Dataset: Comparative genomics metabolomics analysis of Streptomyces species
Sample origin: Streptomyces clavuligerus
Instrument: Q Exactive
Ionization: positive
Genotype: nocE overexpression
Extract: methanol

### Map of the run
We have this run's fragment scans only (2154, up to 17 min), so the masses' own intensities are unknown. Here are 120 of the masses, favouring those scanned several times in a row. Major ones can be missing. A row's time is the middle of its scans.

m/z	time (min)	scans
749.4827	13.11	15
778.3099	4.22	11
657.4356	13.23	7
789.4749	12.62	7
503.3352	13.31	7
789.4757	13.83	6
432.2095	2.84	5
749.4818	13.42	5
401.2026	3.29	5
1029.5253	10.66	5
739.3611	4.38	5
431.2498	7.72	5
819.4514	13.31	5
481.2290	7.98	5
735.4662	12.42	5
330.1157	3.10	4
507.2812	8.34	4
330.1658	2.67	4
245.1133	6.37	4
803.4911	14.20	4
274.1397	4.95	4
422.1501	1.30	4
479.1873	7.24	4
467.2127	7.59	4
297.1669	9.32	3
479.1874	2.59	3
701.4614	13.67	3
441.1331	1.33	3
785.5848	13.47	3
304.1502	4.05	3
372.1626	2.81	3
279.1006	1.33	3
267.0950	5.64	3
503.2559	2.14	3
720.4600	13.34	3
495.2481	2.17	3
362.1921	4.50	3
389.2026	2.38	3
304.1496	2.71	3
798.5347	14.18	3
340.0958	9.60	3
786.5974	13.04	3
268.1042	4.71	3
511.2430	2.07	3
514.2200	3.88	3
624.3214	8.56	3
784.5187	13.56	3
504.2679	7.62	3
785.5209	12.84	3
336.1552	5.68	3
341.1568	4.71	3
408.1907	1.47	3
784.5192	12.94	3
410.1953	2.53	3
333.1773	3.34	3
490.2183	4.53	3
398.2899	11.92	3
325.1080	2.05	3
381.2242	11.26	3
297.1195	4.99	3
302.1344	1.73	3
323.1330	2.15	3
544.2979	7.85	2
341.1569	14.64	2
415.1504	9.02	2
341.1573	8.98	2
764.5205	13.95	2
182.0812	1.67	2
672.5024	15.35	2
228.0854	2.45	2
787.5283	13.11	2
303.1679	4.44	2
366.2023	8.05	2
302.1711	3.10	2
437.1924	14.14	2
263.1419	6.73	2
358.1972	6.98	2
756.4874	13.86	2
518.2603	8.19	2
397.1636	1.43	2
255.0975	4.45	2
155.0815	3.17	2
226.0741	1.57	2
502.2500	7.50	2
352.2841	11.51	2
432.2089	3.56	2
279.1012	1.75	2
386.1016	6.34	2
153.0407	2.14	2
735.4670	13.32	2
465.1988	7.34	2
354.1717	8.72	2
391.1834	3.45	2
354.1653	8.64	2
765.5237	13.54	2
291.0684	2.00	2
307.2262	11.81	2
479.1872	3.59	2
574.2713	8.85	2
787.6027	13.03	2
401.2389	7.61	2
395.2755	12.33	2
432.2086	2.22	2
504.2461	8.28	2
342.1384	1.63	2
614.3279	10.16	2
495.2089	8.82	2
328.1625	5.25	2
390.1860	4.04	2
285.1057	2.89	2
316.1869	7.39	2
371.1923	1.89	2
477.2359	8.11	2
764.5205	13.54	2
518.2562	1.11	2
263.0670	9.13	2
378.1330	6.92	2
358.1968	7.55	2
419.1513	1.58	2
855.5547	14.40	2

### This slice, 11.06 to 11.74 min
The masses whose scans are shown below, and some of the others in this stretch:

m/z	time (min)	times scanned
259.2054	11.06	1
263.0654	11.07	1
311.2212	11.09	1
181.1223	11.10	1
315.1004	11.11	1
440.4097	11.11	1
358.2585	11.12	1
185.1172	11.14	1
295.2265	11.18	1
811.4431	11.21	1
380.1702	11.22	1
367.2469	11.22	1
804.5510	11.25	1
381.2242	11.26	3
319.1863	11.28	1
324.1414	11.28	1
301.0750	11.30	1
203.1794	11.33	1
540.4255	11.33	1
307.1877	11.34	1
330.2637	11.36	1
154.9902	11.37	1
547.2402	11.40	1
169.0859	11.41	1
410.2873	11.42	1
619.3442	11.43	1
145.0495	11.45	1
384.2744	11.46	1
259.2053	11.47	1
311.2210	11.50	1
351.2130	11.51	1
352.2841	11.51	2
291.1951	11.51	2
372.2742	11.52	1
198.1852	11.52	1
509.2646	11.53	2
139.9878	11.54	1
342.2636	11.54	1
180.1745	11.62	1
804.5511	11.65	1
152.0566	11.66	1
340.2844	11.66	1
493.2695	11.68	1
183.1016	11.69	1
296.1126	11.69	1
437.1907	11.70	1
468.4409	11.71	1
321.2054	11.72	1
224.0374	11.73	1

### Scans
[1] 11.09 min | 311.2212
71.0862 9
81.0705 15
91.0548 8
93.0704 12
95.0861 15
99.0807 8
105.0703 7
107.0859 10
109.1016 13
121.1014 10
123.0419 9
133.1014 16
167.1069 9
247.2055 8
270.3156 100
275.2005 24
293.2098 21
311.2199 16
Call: Composition C18H31O4+; not identified further.

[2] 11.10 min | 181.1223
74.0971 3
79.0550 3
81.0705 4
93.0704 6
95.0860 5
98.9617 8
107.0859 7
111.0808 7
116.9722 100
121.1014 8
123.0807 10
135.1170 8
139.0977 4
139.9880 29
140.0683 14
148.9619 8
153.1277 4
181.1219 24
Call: Composition C11H17O2+; not identified further. A better scan would help confirm this. Some main peaks are unassigned, so the spectrum may be mixed.

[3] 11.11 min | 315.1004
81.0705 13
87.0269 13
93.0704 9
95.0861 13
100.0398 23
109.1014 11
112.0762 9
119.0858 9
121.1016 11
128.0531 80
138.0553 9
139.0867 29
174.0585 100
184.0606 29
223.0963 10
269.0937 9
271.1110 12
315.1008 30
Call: Tentative composition C13H19N2O5S+.
Annotated peaks:
  81.0705 = C6H9+
  87.0269 = C4H7S+
  93.0704 = C7H9+
  95.0861 = C7H11+
  100.0398 = C4H6NO2+
  109.1014 = C8H13+
  112.0762 = C6H10NO+
  119.0858 = C9H11+
  121.1016 = C9H13+
  128.0531 = C6H10NS+
  138.0553 = C7H8NO2+
  139.0867 = C7H11N2O+
  174.0585 = C7H12NO2S+
  184.0606 = C8H10NO4+
  223.0963 = C12H15O4+ loss of CH4N2OS
  271.1110 = C12H19N2O3S+ loss of CO2
  315.1008 = C13H19N2O5S+ (precursor)

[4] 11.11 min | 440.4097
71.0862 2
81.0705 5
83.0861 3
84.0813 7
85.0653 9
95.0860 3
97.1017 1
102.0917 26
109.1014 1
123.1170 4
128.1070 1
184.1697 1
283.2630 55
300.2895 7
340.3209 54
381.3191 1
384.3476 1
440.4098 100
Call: Ion C27H54NO3+, likely [M+H]+ of C27H53NO3; structure open. Class: Fatty Acyls.
Chance of each structure for C27H53NO3 [M+H]+:
  CCCCCCCCCCCCCCCC(=O)OCCN1C(C)(C)CC(O)CC1(C)C (in silico) 0.20
  something else 0.80
Annotated peaks:
  81.0705 = C6H9+
  83.0861 = C6H11+
  84.0813 = C5H10N+
  85.0653 = C5H9O+
  95.0860 = C7H11+
  102.0917 = C5H12NO+
  123.1170 = C9H15+
  283.2630 = C18H35O2+
  300.2895 = C18H38NO2+
  340.3209 = C21H42NO2+
  440.4098 = C27H54NO3+ (precursor)

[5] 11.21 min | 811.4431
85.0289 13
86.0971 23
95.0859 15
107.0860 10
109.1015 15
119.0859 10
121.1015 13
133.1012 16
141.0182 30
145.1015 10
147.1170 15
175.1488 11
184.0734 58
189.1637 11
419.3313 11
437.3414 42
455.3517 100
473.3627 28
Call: Small ions: 147.1170 C11H15+, 145.1015 C11H13+, 133.1012 C10H13+, 121.1015 C9H13+, 119.0859 C9H11+, 109.1015 C8H13+, 107.0860 C8H11+, 95.0859 C7H11+, 86.0971 C5H12N+, 85.0289 C4H5O2+.

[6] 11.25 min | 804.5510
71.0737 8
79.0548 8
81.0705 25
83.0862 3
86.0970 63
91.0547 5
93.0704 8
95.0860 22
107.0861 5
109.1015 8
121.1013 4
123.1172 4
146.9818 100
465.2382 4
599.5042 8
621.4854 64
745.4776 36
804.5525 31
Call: A weak lead: PC 36:4, C44H80NO8P, [M+Na]+.
Annotated peaks:
  79.0548 = C6H7+
  81.0705 = C6H9+
  86.0970 = C5H12N+
  91.0547 = C7H7+
  93.0704 = C7H9+
  95.0860 = C7H11+
  107.0861 = C8H11+
  109.1015 = C8H13+
  121.1013 = C9H13+
  146.9818 = C2H5NaO4P+
  745.4776 = C41H71NaO8P+ loss of C3H9N
  804.5525 = C44H80NNaO8P+ (precursor)

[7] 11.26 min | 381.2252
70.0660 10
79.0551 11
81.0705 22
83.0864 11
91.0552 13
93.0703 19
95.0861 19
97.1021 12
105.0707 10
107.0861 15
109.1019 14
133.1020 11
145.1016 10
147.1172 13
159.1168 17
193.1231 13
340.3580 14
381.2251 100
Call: Small ions: 159.1168 C12H15+, 147.1172 C11H15+, 145.1016 C11H13+, 133.1020 C10H13+, 109.1019 C8H13+, 107.0861 C8H11+, 95.0861 C7H11+, 93.0703 C7H9+, 81.0705 C6H9+.

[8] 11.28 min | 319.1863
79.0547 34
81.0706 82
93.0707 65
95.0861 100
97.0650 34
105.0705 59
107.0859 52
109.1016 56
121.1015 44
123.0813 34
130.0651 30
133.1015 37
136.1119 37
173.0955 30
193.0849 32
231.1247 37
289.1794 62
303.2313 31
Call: Ion C14H27N2O6+, likely [M+NH4]+ of C14H23NO6; structure open. This ion alone may not settle the call.
Annotated peaks:
  79.0547 = C6H7+
  81.0706 = C6H9+
  93.0707 = C7H9+
  95.0861 = C7H11+
  97.0650 = C6H9O+
  105.0705 = C8H9+
  107.0859 = C8H11+
  109.1016 = C8H13+
  121.1015 = C9H13+
  123.0813 = C8H11O+
  130.0651 = C9H8N+
  133.1015 = C10H13+
  136.1119 = C9H14N+

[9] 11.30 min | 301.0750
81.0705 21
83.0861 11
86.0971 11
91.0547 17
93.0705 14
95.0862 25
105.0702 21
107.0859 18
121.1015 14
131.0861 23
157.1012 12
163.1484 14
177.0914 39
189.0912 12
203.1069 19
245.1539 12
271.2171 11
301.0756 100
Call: Ranked ion formulas (unconfirmed): C14H13N4O2S+ 0.36. Small ions: 157.1012 C12H13+, 131.0861 C10H11+, 121.1015 C9H13+, 107.0859 C8H11+, 105.0702 C8H9+, 95.0862 C7H11+, 93.0705 C7H9+, 91.0547 C7H7+, 86.0971 C5H12N+, 83.0861 C6H11+, 81.0705 C6H9+. Often a marker: 91.0547 (benzyl or tropylium), 86.0971 (leucine or isoleucine immonium); isomers are possible.

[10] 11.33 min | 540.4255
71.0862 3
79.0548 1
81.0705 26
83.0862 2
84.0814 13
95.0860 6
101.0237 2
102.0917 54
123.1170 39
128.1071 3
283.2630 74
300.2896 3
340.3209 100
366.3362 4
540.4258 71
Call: Composition C31H58NO6+; not identified further.
Annotated peaks:
  81.0705 = C6H9+
  84.0814 = C5H10N+
  95.0860 = C7H11+
  102.0917 = C5H12NO+
  123.1170 = C9H15+
  283.2630 = C18H35O2+
  340.3209 = C21H42NO2+
  540.4258 = C31H58NO6+ (precursor)

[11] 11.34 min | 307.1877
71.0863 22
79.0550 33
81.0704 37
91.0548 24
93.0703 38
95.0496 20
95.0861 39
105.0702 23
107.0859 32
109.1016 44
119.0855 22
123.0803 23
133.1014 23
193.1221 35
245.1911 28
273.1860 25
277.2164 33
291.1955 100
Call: Ion C16H28NaO4+, likely [M+Na]+ of C16H28O4; structure open. A better scan would help confirm this.
Annotated peaks:
  71.0863 = C5H11+
  79.0550 = C6H7+
  81.0704 = C6H9+
  91.0548 = C7H7+
  93.0703 = C7H9+
  95.0496 = C6H7O+
  95.0861 = C7H11+
  105.0702 = C8H9+
  107.0859 = C8H11+
  109.1016 = C8H13+
  119.0855 = C9H11+
  123.0803 = C8H11O+
  133.1014 = C10H13+
  193.1221 = C12H17O2+

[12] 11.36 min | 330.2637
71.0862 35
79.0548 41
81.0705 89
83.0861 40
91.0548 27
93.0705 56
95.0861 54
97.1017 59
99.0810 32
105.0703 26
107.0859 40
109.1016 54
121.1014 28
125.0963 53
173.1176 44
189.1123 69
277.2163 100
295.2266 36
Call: Composition C18H36NO4+; not identified further.
Annotated peaks:
  71.0862 = C5H11+
  79.0548 = C6H7+
  81.0705 = C6H9+
  83.0861 = C6H11+
  91.0548 = C7H7+
  93.0705 = C7H9+
  95.0861 = C7H11+
  97.1017 = C7H13+
  99.0810 = C6H11O+
  105.0703 = C8H9+
  107.0859 = C8H11+
  109.1016 = C8H13+
  121.1014 = C9H13+
  125.0963 = C8H13O+
  173.1176 = C9H17O3+
  189.1123 = C9H17O4+
  277.2163 = C18H29O2+ loss of 2 H2O + NH3
  295.2266 = C18H31O3+ loss of H2O + NH3

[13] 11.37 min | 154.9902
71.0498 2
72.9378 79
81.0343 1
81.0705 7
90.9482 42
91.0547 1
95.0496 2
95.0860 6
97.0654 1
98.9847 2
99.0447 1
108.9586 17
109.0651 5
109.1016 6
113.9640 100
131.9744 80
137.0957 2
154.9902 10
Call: Reads as inorganic or metal-containing ion.

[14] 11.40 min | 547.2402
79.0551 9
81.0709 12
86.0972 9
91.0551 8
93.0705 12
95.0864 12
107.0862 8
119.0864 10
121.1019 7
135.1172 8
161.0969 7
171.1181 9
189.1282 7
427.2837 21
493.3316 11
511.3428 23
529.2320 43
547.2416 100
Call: Losses from the precursor: H2O to 529.2320. Small ions: 135.1172 C10H15+, 121.1019 C9H13+, 119.0864 C9H11+, 107.0862 C8H11+, 93.0705 C7H9+.

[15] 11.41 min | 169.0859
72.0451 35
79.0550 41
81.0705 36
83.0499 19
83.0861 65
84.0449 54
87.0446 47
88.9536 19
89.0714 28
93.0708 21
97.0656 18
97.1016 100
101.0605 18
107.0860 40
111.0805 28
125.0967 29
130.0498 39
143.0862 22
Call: Losses from the precursor: CO2 to 125.0967, C3H2O3 to 83.0861. Small ions: 125.0967 C8H13O+, 111.0805 C7H11O+, 107.0860 C8H11+, 101.0605 C5H9O2+, 97.1016 C7H13+, 89.0714 C3H9N2O+, 87.0446 C4H7O2+, 83.0861 C6H11+, 81.0705 C6H9+.

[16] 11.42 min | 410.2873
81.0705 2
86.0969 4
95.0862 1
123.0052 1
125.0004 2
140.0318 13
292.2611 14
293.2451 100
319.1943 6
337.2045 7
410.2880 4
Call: Ranked ion formulas (unconfirmed): C21H41NNaO5+ 0.17.

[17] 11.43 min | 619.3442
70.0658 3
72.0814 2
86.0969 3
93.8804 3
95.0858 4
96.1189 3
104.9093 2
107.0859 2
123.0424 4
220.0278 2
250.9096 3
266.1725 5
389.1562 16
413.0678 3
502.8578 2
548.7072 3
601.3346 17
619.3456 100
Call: Losses from the precursor: H2O to 601.3346. Small ions: 107.0859 C8H11+, 95.0858 C7H11+, 86.0969 C5H12N+, 72.0814 C4H10N+, 70.0658 C4H8N+. Often a marker: 86.0969 (leucine or isoleucine immonium); isomers are possible.

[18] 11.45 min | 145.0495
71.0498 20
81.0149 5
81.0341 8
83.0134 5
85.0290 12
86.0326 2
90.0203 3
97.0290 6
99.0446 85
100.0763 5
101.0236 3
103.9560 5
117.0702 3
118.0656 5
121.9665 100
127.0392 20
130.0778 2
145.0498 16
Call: Composition C6H9O4+; not identified further.
Annotated peaks:
  71.0498 = C4H7O+ loss of C2H2O3
  81.0341 = C5H5O+ loss of CH2O2 + H2O
  83.0134 = C4H3O2+ loss of C2H6O2
  85.0290 = C4H5O2+ loss of C2H4O2
  97.0290 = C5H5O2+ loss of CH4O2
  99.0446 = C5H7O2+ loss of CH2O2
  127.0392 = C6H7O3+ loss of H2O
  145.0498 = C6H9O4+ (precursor)

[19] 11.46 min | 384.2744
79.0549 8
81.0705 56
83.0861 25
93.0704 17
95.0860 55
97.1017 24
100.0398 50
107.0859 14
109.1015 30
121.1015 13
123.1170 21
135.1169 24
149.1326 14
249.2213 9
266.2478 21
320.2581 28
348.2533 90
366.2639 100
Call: Composition C21H38NO5+; not identified further.
Annotated peaks:
  79.0549 = C6H7+
  81.0705 = C6H9+
  83.0861 = C6H11+
  93.0704 = C7H9+
  95.0860 = C7H11+
  97.1017 = C7H13+
  100.0398 = C4H6NO2+
  107.0859 = C8H11+
  109.1015 = C8H13+
  121.1015 = C9H13+
  123.1170 = C9H15+
  135.1169 = C10H15+
  149.1326 = C11H17+
  249.2213 = C17H29O+
  266.2478 = C17H32NO+
  320.2581 = C20H34NO2+ loss of CH2O2 + H2O
  348.2533 = C21H34NO3+ loss of 2 H2O
  366.2639 = C21H36NO4+ loss of H2O

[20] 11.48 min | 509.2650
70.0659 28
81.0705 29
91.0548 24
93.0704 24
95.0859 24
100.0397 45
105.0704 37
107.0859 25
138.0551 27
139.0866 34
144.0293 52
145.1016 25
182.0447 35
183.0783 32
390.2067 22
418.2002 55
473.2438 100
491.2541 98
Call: Small ions: 145.1016 C11H13+, 144.0293 C5H6NO4+, 139.0866 C7H11N2O+, 138.0551 C7H8NO2+, 107.0859 C8H11+, 105.0704 C8H9+, 100.0397 C4H6NO2+, 95.0859 C7H11+, 93.0704 C7H9+, 91.0548 C7H7+, 81.0705 C6H9+. Often a marker: 91.0548 (benzyl or tropylium); isomers are possible.

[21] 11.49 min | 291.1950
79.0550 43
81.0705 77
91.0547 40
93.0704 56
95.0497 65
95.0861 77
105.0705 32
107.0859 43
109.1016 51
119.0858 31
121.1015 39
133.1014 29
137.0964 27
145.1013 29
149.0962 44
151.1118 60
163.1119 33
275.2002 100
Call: Composition C18H27O3+; not identified further.
Annotated peaks:
  79.0550 = C6H7+
  81.0705 = C6H9+
  91.0547 = C7H7+
  93.0704 = C7H9+
  95.0497 = C6H7O+
  95.0861 = C7H11+
  105.0705 = C8H9+
  107.0859 = C8H11+
  109.1016 = C8H13+
  119.0858 = C9H11+
  121.1015 = C9H13+
  133.1014 = C10H13+
  137.0964 = C9H13O+
  145.1013 = C11H13+
  149.0962 = C10H13O+
  151.1118 = C10H15O+
  163.1119 = C11H15O+

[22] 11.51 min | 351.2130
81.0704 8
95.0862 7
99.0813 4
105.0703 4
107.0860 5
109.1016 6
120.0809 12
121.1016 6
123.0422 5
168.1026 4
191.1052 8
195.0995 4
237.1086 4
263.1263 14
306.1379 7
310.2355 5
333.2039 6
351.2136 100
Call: Losses from the precursor: H2O to 333.2039. Small ions: 121.1016 C9H13+, 120.0809 C8H10N+, 109.1016 C8H13+, 107.0860 C8H11+, 105.0703 C8H9+, 95.0862 C7H11+, 81.0704 C6H9+. Often a marker: 120.0809 (phenylalanine immonium); isomers are possible.

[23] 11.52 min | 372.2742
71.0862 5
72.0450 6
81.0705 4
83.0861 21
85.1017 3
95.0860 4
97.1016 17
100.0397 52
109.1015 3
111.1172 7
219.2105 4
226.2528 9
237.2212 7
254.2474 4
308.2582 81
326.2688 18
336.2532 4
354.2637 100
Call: Ion C20H38NO5+, likely [M+H]+ of C20H37NO5; structure open.
Chance of each structure for C20H37NO5 [M+H]+:
  CCCCCCCCCCCCCCC(NC(=O)CCC(=O)O)C(=O)O (in silico) 0.18
  something else 0.82
Annotated peaks:
  71.0862 = C5H11+
  72.0450 = C3H6NO+
  83.0861 = C6H11+
  97.1016 = C7H13+
  100.0397 = C4H6NO2+
  111.1172 = C8H15+
  226.2528 = C15H32N+
  237.2212 = C16H29O+
  308.2582 = C19H34NO2+ loss of CH2O2 + H2O
  326.2688 = C19H36NO3+ loss of CH2O2
  336.2532 = C20H34NO3+ loss of 2 H2O
  354.2637 = C20H36NO4+ loss of H2O

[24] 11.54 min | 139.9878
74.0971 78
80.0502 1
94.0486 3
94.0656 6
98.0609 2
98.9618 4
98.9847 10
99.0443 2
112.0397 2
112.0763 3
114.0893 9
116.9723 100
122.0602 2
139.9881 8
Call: Reads as inorganic or metal-containing ion. A better scan would help confirm this.

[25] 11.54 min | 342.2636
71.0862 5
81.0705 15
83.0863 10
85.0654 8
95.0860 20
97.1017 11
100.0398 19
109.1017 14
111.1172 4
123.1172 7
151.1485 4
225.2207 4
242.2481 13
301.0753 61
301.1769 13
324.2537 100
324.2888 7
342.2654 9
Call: Composition C19H36NO4+; not identified further.
Annotated peaks:
  71.0862 = C5H11+
  81.0705 = C6H9+
  83.0863 = C6H11+
  85.0654 = C5H9O+
  95.0860 = C7H11+
  97.1017 = C7H13+
  100.0398 = C4H6NO2+
  109.1017 = C8H13+
  123.1172 = C9H15+
  151.1485 = C11H19+
  242.2481 = C15H32NO+
  324.2537 = C19H34NO3+ loss of H2O
  342.2654 = C19H36NO4+ (precursor)

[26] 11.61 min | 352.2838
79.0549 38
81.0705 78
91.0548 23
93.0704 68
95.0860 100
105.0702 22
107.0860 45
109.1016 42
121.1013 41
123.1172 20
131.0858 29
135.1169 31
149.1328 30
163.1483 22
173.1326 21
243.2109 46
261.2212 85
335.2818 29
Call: Composition C21H38NO3+; not identified further.
Annotated peaks:
  79.0549 = C6H7+
  81.0705 = C6H9+
  91.0548 = C7H7+
  93.0704 = C7H9+
  95.0860 = C7H11+
  105.0702 = C8H9+
  107.0860 = C8H11+
  109.1016 = C8H13+
  121.1013 = C9H13+
  123.1172 = C9H15+
  131.0858 = C10H11+
  135.1169 = C10H15+
  149.1328 = C11H17+
  163.1483 = C12H19+
  173.1326 = C13H17+
  243.2109 = C18H27+
  261.2212 = C18H29O+ loss of C3H9NO2
  335.2818 = C21H37NO2+•

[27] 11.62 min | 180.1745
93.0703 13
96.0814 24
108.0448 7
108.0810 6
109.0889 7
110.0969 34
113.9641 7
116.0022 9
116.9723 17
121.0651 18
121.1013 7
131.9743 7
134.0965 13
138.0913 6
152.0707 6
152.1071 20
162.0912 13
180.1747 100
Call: Ion C12H22N+, likely [M+H]+ of C12H21N; structure open.

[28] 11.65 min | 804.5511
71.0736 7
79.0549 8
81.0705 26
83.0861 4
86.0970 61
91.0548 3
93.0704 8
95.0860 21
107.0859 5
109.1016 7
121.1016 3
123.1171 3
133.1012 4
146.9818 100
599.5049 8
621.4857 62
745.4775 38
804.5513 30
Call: A weak lead: PC 36:4, C44H80NO8P, [M+Na]+.
Annotated peaks:
  79.0549 = C6H7+
  81.0705 = C6H9+
  86.0970 = C5H12N+
  93.0704 = C7H9+
  95.0860 = C7H11+
  107.0859 = C8H11+
  109.1016 = C8H13+
  146.9818 = C2H5NaO4P+
  599.5049 = C39H67O4+
  745.4775 = C41H71NaO8P+ loss of C3H9N
  804.5513 = C44H80NNaO8P+ (precursor)

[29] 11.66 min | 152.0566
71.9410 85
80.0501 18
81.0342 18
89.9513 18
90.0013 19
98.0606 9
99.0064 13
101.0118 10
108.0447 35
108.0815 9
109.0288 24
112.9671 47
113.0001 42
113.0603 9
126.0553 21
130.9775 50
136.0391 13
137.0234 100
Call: Tentative composition C5H6N5O+. This spectrum alone may not be enough to confirm it. Some main peaks are unassigned, so the spectrum may be mixed.

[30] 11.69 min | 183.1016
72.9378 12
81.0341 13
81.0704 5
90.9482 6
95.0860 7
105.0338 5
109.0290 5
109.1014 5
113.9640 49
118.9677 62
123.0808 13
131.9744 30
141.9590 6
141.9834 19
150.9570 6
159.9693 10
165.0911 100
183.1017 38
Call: Ion C10H15O3+, likely [M+H]+ of C10H14O3; structure open. Some main peaks are unassigned, so the spectrum may be mixed.

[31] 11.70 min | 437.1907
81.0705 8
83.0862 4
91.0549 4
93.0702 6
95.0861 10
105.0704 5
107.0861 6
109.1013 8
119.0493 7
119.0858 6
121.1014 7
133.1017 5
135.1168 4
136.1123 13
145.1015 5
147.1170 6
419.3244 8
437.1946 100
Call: Small ions: 147.1170 C11H15+, 145.1015 C11H13+, 136.1123 C9H14N+, 135.1168 C10H15+, 133.1017 C10H13+, 121.1014 C9H13+, 119.0858 C9H11+, 109.1013 C8H13+, 107.0861 C8H11+, 105.0704 C8H9+, 95.0861 C7H11+, 93.0702 C7H9+, 91.0549 C7H7+, 83.0862 C6H11+, 81.0705 C6H9+. Often a marker: 91.0549 (benzyl or tropylium); isomers are possible.

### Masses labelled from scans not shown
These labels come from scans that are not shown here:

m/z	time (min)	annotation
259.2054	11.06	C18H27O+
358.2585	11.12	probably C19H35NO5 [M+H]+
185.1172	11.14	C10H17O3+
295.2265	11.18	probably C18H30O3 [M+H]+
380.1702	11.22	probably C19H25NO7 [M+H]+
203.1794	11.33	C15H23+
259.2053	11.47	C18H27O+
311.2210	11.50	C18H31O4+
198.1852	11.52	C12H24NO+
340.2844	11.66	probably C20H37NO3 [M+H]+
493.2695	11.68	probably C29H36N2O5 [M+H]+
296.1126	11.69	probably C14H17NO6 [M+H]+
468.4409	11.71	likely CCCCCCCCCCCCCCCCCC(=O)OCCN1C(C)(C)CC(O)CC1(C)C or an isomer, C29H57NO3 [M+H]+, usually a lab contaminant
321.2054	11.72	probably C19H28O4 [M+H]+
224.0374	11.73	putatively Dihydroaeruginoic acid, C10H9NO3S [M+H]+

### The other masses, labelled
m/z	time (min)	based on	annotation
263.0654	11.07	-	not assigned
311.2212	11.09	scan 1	probably C18H31O4+
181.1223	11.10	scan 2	probably C11H17O2+ (the spectrum may be mixed)
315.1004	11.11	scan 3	tentatively C13H19N2O5S+
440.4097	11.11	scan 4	probably C27H53NO3 [M+H]+
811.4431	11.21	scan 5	not assigned
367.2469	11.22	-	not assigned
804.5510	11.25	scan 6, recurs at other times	tentatively PC 36:4, C44H80NO8P [M+Na]+ (perhaps background, or a peak's tail)
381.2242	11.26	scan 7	not assigned
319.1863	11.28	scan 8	probably C14H23NO6 [M+NH4]+
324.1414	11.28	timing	probably [M+Na]+ of the molecule that gives 319.1863 (C14H23NO6)
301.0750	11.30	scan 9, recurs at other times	not assigned (perhaps background, or a peak's tail)
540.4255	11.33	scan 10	C31H58NO6+
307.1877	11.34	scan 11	probably C16H28O4 [M+Na]+
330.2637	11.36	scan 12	C18H36NO4+
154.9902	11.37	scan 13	probably an inorganic or metal-containing ion
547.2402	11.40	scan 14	not assigned
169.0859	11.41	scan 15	not assigned
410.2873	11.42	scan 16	not assigned
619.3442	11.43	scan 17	not assigned
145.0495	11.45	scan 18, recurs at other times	C6H9O4+ (perhaps background, or a peak's tail)
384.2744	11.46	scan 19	C21H38NO5+
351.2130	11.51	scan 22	not assigned
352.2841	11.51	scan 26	C21H38NO3+
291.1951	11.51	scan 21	C18H27O3+
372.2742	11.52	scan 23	probably C20H37NO5 [M+H]+
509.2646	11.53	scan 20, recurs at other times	not assigned (perhaps background, or a peak's tail)
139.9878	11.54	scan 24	probably an inorganic or metal-containing ion
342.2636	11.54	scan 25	C19H36NO4+
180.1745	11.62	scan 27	probably C12H21N [M+H]+
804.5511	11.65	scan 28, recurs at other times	tentatively PC 36:4, C44H80NO8P [M+Na]+ (perhaps background, or a peak's tail)
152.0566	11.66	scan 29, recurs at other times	tentatively C5H6N5O+ (the spectrum may be mixed) (perhaps background, or a peak's tail)
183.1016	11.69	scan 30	probably C10H14O3 [M+H]+ (the spectrum may be mixed)
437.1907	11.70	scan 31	not assigned

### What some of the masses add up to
- At 11.28 min, 2 masses probably come from one molecule, C14H23NO6: 319.1863 [M+NH4]+ and 324.1414 [M+Na]+.